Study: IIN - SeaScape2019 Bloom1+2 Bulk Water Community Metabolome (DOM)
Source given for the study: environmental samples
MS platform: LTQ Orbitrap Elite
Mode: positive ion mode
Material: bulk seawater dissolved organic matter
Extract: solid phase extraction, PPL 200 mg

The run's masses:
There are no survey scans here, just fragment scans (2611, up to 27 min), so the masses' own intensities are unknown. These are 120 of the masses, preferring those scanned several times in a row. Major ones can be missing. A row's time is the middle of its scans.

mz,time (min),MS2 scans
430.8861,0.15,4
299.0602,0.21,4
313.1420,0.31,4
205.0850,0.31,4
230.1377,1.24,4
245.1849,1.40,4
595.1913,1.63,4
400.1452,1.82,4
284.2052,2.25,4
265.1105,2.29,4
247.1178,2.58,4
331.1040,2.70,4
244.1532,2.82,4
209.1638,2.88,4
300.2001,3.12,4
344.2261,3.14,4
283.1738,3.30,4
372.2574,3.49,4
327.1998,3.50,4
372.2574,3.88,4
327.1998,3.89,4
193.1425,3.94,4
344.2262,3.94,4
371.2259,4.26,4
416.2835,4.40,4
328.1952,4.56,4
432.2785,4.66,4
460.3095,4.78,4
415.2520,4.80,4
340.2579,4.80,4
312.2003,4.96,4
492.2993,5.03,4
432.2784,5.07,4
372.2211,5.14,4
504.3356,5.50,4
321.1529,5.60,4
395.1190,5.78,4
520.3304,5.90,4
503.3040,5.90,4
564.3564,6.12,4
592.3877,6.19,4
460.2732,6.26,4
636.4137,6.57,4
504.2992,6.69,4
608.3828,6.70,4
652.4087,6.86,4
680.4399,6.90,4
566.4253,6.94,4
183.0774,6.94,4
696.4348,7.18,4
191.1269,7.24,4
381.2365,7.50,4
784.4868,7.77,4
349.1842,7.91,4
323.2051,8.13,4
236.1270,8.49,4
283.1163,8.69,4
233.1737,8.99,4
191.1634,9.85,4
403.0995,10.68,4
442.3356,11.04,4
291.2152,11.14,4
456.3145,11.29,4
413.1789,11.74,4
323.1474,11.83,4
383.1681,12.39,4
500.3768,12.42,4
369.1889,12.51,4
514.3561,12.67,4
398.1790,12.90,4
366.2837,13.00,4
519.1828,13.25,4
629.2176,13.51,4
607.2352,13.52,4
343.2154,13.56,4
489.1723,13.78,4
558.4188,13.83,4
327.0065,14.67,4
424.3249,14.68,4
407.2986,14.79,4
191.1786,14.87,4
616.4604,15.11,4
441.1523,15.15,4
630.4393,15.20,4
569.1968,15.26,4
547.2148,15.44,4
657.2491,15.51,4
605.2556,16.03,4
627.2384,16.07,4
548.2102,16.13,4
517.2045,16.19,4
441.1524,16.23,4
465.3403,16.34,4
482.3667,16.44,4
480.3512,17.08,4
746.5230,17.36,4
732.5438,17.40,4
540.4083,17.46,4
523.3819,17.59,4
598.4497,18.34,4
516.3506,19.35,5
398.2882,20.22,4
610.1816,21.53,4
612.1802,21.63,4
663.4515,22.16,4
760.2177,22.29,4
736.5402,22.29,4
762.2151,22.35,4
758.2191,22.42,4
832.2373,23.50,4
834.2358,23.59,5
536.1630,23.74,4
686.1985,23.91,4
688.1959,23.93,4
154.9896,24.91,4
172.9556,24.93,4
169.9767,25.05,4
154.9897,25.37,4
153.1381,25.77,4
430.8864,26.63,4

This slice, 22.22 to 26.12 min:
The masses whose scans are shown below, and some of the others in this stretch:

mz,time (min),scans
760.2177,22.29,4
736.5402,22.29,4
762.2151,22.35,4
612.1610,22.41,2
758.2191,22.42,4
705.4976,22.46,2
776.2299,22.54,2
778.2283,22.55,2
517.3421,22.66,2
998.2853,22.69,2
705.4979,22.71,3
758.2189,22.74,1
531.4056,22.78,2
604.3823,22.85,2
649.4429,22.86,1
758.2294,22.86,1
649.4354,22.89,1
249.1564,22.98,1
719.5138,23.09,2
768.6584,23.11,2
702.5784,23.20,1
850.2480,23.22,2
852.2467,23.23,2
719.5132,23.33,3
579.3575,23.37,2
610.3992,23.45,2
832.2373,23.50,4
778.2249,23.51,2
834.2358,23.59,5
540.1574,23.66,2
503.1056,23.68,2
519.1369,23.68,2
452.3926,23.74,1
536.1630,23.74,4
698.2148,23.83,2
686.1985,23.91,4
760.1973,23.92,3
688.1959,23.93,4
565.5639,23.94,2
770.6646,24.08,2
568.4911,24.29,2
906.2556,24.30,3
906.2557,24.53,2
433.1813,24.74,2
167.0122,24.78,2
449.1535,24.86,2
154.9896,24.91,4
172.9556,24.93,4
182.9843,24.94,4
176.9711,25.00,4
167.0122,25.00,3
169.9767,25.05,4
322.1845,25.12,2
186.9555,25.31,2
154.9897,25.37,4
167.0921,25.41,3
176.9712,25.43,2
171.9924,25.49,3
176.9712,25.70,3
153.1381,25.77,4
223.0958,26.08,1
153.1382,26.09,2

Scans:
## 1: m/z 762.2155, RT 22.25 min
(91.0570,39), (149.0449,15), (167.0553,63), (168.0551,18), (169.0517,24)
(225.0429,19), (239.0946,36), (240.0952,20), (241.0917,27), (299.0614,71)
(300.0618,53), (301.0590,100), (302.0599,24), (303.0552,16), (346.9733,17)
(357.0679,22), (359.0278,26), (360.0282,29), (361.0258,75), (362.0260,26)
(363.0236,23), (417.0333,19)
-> By mass alone: 168.0551 C10H6N3+, 149.0449 C6H5N4O+. No confident formula. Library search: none.

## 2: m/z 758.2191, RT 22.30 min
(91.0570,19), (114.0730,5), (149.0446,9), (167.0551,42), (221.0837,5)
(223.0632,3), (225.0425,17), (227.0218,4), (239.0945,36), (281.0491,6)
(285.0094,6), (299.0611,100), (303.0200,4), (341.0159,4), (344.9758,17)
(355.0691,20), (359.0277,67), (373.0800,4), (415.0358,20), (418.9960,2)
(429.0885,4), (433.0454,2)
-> Likely siloxane background ion. (p = 0.95)

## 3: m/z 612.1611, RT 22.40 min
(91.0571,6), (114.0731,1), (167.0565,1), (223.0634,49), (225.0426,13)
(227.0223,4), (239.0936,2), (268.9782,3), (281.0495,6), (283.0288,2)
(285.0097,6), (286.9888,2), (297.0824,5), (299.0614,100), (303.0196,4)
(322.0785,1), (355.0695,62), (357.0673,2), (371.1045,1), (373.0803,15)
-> Likely siloxane background ion. (p = 0.95)

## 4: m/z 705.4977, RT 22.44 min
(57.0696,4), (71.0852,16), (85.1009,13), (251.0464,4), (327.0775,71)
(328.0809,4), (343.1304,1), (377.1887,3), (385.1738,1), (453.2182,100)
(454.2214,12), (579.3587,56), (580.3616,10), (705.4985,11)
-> Fragments: 579.3587 C36H52O4P+, 453.2182 C27H34O4P+, 327.0775 C18H16O4P+, 71.0852 C5H11+. Tentative composition C45H70O4P+. (p = 0.67).
Possible structures for C45H69O4P [M+H]+ (probability): 0.09 tris(2-nonylphenyl) phosphate, CCCCCCCCCc1ccccc1OP(=O)(Oc1ccccc1CCCCCCCCC)Oc1ccccc1CCCCCCCCC; 0.07 tris[2-(7-methyloctyl)phenyl] phosphate, CC(C)CCCCCCc1ccccc1OP(=O)(Oc1ccccc1CCCCCCC(C)C)Oc1ccccc1CCCCCCC(C)C; 0.07 tris(4-nonylphenyl) phosphate, CCCCCCCCCc1ccc(OP(=O)(Oc2ccc(CCCCCCCCC)cc2)Oc2ccc(CCCCCCCCC)cc2)cc1; 0.04 CCCCCCC(C)(C)c1ccc(OP(=O)(Oc2ccc(C(C)(C)CCCCCC)cc2)Oc2ccc(C(C)(C)CCCCCC)cc2)cc1 (in silico); 0.73 other

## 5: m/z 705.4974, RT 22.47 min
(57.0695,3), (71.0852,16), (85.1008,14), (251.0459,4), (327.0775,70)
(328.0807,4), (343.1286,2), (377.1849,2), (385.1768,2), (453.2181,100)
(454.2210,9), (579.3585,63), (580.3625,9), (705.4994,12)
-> Assigned product ions: 579.3585 C36H52O4P+, 453.2181 C27H34O4P+, 327.0775 C18H16O4P+, 71.0852 C5H11+. Tentative composition C45H70O4P+. (p = 0.67).
Possible structures for C45H69O4P [M+H]+ (probability): 0.09 tris(2-nonylphenyl) phosphate, CCCCCCCCCc1ccccc1OP(=O)(Oc1ccccc1CCCCCCCCC)Oc1ccccc1CCCCCCCCC; 0.07 tris[2-(7-methyloctyl)phenyl] phosphate, CC(C)CCCCCCc1ccccc1OP(=O)(Oc1ccccc1CCCCCCC(C)C)Oc1ccccc1CCCCCCC(C)C; 0.07 tris(4-nonylphenyl) phosphate, CCCCCCCCCc1ccc(OP(=O)(Oc2ccc(CCCCCCCCC)cc2)Oc2ccc(CCCCCCCCC)cc2)cc1; 0.04 CCCCCCC(C)(C)c1ccc(OP(=O)(Oc2ccc(C(C)(C)CCCCCC)cc2)Oc2ccc(C(C)(C)CCCCCC)cc2)cc1 (in silico); 0.73 other

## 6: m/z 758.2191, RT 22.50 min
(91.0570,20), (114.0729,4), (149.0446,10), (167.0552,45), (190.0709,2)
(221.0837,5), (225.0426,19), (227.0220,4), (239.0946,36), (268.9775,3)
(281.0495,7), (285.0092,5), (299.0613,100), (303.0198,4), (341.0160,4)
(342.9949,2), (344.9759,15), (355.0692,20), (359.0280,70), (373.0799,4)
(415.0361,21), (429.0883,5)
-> Likely siloxane background ion. (p = 0.95)

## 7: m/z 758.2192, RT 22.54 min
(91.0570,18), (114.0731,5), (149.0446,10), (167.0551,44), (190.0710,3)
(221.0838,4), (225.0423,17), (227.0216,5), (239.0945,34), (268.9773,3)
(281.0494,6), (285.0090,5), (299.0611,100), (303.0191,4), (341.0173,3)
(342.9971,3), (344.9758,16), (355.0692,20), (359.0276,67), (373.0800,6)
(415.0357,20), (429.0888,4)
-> Likely siloxane background ion. (p = 0.95)

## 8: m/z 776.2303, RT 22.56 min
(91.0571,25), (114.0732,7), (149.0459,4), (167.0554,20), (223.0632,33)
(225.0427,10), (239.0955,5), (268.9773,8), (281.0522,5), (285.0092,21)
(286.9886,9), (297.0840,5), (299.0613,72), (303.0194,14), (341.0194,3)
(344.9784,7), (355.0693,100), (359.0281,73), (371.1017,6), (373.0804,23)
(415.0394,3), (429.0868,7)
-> Likely siloxane background ion. (p = 0.95)

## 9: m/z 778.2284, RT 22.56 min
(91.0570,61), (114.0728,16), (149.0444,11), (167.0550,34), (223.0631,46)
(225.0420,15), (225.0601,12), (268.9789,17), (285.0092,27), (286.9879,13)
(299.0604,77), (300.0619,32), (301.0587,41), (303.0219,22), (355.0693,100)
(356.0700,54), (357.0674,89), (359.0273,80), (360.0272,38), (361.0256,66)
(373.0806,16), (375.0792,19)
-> Likely siloxane background ion. (p = 0.95)

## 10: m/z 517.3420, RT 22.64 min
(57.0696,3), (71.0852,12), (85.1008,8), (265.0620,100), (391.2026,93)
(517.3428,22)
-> Tentative composition C31H50O4P+. (p = 0.86) Likely class: Organic phosphoric acids and derivatives. A better scan would help confirm this.

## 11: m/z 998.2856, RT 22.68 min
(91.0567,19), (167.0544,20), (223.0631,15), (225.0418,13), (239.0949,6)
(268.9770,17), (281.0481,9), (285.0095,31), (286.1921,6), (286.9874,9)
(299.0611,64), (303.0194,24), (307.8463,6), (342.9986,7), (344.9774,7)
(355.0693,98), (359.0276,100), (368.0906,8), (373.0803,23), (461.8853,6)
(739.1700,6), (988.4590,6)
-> Likely siloxane background ion. (p = 0.95)

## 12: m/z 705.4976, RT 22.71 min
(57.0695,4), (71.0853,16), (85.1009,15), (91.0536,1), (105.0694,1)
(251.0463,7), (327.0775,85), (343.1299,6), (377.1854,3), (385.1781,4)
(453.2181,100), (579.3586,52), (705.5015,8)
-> Assigned product ions: 579.3586 C36H52O4P+, 453.2181 C27H34O4P+, 327.0775 C18H16O4P+, 251.0463 C12H12O4P+, 85.1009 C6H13+, 71.0853 C5H11+. Tentative composition C45H70O4P+. (p = 0.67). Likely class: Organic phosphoric acids and derivatives.
Possible structures for C45H69O4P [M+H]+ (probability): 0.09 tris(2-nonylphenyl) phosphate, CCCCCCCCCc1ccccc1OP(=O)(Oc1ccccc1CCCCCCCCC)Oc1ccccc1CCCCCCCCC; 0.07 tris[2-(7-methyloctyl)phenyl] phosphate, CC(C)CCCCCCc1ccccc1OP(=O)(Oc1ccccc1CCCCCCC(C)C)Oc1ccccc1CCCCCCC(C)C; 0.07 tris(4-nonylphenyl) phosphate, CCCCCCCCCc1ccc(OP(=O)(Oc2ccc(CCCCCCCCC)cc2)Oc2ccc(CCCCCCCCC)cc2)cc1; 0.04 CCCCCCC(C)(C)c1ccc(OP(=O)(Oc2ccc(C(C)(C)CCCCCC)cc2)Oc2ccc(C(C)(C)CCCCCC)cc2)cc1 (in silico); 0.73 other

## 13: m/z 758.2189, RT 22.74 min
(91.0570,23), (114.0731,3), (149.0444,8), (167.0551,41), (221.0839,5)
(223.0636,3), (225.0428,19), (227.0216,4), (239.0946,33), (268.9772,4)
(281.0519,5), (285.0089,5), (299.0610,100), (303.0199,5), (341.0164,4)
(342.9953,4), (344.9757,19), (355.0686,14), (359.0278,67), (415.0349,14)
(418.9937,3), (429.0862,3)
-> Likely siloxane background ion. (p = 0.95)

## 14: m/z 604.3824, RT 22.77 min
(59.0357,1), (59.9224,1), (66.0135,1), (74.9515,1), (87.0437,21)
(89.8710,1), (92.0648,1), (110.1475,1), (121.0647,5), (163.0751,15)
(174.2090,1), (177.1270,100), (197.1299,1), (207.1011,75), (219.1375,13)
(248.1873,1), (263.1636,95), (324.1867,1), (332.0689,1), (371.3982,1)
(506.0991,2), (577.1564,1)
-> Peaks explained: 263.1636 C16H23O3+, 207.1011 C12H15O3+, 177.1270 C12H17O+. Likely Cc1cc(CCC(=O)OCCOCCOCCOC(=O)CCc2cc(C)c(O)c(C(C)(C)C)c2)cc(C(C)(C)C)c1O (C34H50O8, [M+NH4]+). (p = 0.84).
Possible structures for C34H50O8 [M+NH4]+ (probability): 0.84 Cc1cc(CCC(=O)OCCOCCOCCOC(=O)CCc2cc(C)c(O)c(C(C)(C)C)c2)cc(C(C)(C)C)c1O; 0.16 other

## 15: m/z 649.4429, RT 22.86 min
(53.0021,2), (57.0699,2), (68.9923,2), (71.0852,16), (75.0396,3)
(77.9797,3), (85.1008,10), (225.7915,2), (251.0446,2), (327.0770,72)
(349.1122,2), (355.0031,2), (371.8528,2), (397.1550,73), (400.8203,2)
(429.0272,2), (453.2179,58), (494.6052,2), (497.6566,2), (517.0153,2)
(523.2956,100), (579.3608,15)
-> By mass alone: 85.1008 C6H13+, 71.0852 C5H11+. No confident formula. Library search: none.

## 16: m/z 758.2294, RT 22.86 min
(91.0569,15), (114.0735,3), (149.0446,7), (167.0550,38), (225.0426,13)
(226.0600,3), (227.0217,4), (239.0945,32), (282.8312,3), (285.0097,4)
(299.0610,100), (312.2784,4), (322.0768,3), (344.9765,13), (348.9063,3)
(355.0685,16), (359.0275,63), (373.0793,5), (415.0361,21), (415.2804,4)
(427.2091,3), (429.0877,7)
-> Likely siloxane background ion. (p = 0.95)

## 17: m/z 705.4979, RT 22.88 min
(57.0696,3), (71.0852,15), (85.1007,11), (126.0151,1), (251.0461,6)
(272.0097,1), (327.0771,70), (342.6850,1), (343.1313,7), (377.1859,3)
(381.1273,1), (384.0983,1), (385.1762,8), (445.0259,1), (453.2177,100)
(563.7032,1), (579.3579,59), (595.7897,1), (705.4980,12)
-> Fragments: 579.3579 C36H52O4P+, 453.2177 C27H34O4P+, 327.0771 C18H16O4P+, 251.0461 C12H12O4P+, 85.1007 C6H13+, 71.0852 C5H11+. Tentative composition C45H70O4P+. (p = 0.67).
Possible structures for C45H69O4P [M+H]+ (probability): 0.09 tris(2-nonylphenyl) phosphate, CCCCCCCCCc1ccccc1OP(=O)(Oc1ccccc1CCCCCCCCC)Oc1ccccc1CCCCCCCCC; 0.07 tris[2-(7-methyloctyl)phenyl] phosphate, CC(C)CCCCCCc1ccccc1OP(=O)(Oc1ccccc1CCCCCCC(C)C)Oc1ccccc1CCCCCCC(C)C; 0.07 tris(4-nonylphenyl) phosphate, CCCCCCCCCc1ccc(OP(=O)(Oc2ccc(CCCCCCCCC)cc2)Oc2ccc(CCCCCCCCC)cc2)cc1; 0.04 CCCCCCC(C)(C)c1ccc(OP(=O)(Oc2ccc(C(C)(C)CCCCCC)cc2)Oc2ccc(C(C)(C)CCCCCC)cc2)cc1 (in silico); 0.73 other

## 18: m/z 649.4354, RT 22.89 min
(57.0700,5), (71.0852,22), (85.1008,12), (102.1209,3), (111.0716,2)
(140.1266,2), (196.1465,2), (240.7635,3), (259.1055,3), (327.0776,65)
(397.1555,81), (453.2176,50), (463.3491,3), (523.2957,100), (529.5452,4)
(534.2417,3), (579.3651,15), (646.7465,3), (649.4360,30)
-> By mass alone: 85.1008 C6H13+, 71.0852 C5H11+. Formula candidates: C41H62O4P+ 0.43. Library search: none.

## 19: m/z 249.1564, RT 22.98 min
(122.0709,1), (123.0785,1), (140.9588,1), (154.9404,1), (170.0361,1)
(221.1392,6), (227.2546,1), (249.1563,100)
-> Ion formula C12H22N2NaO2+; adduct and structure open. Another ion of the same compound would help confirm this.

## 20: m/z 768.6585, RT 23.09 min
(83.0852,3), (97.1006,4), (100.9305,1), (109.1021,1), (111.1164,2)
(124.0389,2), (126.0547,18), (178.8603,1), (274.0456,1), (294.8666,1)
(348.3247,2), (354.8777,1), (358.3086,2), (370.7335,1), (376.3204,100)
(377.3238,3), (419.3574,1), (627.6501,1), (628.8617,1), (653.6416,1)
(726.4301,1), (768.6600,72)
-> Peaks explained: 376.3204 C24H42NO2+, 126.0547 C6H8NO2+. Tentative composition C48H86N3O4+. (p = 0.57)

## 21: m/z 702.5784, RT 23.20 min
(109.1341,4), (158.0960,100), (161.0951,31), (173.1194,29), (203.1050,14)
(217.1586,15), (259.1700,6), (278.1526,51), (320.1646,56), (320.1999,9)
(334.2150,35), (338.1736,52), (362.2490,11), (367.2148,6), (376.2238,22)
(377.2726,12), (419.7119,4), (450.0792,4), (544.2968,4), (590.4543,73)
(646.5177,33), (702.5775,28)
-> Precursor loses C4H8 to 646.5177. By mass alone: 158.0960 C11H12N+. No confident formula. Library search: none.

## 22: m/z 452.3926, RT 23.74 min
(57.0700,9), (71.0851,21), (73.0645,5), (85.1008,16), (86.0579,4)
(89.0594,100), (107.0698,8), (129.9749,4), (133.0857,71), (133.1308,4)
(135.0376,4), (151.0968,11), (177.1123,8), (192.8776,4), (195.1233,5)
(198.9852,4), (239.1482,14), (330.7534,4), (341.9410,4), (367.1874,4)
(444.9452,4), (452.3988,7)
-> Fragments: 85.1008 C6H13+, 71.0851 C5H11+. [M+NH4]+ of C24H50O6; a weak lead is CCCCCCCCCCCCCCOCCOCCOCCOCCOCCO or something close to it. (p = 0.52).
Possible structures for C24H50O6 [M+NH4]+ (probability): 0.42 CCCCCCCCCCCCCCOCCOCCOCCOCCOCCO; 0.58 other

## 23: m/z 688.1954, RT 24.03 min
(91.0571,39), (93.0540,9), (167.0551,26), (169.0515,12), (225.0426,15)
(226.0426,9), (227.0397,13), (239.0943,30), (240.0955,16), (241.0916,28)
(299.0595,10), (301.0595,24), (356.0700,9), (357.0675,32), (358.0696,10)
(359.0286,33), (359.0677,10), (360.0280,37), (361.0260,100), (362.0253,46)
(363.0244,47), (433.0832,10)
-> By mass alone: 93.0540 C3H9O3+. No confident formula. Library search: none.

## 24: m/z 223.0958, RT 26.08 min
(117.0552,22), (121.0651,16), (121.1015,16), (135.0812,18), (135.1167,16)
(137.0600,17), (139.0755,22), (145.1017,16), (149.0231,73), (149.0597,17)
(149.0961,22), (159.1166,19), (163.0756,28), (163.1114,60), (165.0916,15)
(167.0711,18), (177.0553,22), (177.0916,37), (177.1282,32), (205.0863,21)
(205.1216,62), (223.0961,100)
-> Fragment formulas: 177.0916 C11H13O2+, 163.0756 C10H11O2+, 149.0231 C8H5O3+. Ion C12H15O4+, likely [M+H]+ of C12H14O4; structure open. (p = 0.96).
Possible structures for C12H14O4 [M+H]+ (probability): 0.18 Diethyl phthalate, CCOC(=O)c1ccccc1C(=O)OCC; 0.06 Monobutyl phthalate, CCCCOC(=O)c1ccccc1C(=O)O; 0.76 other

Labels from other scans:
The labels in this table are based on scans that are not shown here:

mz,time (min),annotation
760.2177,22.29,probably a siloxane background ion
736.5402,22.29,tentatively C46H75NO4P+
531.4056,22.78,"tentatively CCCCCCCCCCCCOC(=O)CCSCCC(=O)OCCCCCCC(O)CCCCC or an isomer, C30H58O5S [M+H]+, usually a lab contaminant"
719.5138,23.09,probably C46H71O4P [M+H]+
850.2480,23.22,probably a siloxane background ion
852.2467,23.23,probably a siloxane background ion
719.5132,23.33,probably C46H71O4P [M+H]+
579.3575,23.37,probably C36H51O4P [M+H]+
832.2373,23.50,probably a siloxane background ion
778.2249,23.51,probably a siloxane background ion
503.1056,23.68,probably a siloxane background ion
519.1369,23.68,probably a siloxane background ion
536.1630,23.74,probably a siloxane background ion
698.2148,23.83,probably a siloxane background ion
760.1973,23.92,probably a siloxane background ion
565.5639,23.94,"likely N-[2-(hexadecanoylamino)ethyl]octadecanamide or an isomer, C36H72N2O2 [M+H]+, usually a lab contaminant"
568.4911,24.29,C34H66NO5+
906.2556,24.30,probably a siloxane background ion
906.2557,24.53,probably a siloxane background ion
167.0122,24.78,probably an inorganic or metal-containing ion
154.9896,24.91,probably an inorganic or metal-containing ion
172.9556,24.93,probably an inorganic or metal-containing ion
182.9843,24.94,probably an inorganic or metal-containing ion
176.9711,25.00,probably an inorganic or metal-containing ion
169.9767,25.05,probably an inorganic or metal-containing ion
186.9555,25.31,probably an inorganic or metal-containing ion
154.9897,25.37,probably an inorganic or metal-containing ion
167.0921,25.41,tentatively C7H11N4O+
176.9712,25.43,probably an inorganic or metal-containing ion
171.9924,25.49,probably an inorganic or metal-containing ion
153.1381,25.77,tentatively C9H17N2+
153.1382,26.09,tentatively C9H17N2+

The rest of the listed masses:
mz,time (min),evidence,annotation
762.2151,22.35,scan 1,unknown
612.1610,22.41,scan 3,probably a siloxane background ion
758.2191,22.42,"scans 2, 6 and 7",probably a siloxane background ion
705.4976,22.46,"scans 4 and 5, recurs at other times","tentatively C45H70O4P+ (perhaps background, or a peak's tail)"
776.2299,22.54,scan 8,probably a siloxane background ion
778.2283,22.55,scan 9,probably a siloxane background ion
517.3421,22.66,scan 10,tentatively C31H50O4P+
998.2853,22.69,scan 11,probably a siloxane background ion
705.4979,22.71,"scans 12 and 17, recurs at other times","tentatively C45H70O4P+ (perhaps background, or a peak's tail)"
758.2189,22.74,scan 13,probably a siloxane background ion
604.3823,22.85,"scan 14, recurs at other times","likely Cc1cc(CCC(=O)OCCOCCOCCOC(=O)CCc2cc(C)c(O)c(C(C)(C)C)c2)cc(C(C)(C)C)c1O, C34H50O8 [M+NH4]+, usually a lab contaminant (perhaps background, or a peak's tail)"
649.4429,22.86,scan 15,unknown
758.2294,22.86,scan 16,probably a siloxane background ion
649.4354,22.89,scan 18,unknown
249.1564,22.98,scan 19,probably C12H22N2NaO2+
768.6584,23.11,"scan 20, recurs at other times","tentatively C48H86N3O4+ (perhaps background, or a peak's tail)"
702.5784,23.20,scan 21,unknown
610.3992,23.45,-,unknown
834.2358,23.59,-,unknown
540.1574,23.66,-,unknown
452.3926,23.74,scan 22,"tentatively CCCCCCCCCCCCCCOCCOCCOCCOCCOCCO or an isomer, C24H50O6 [M+NH4]+, usually a lab contaminant"
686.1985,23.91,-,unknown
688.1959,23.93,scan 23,unknown
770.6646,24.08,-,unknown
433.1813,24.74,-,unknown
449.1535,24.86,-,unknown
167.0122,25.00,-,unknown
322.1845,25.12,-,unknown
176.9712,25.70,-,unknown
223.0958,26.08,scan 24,probably C12H14O4 [M+H]+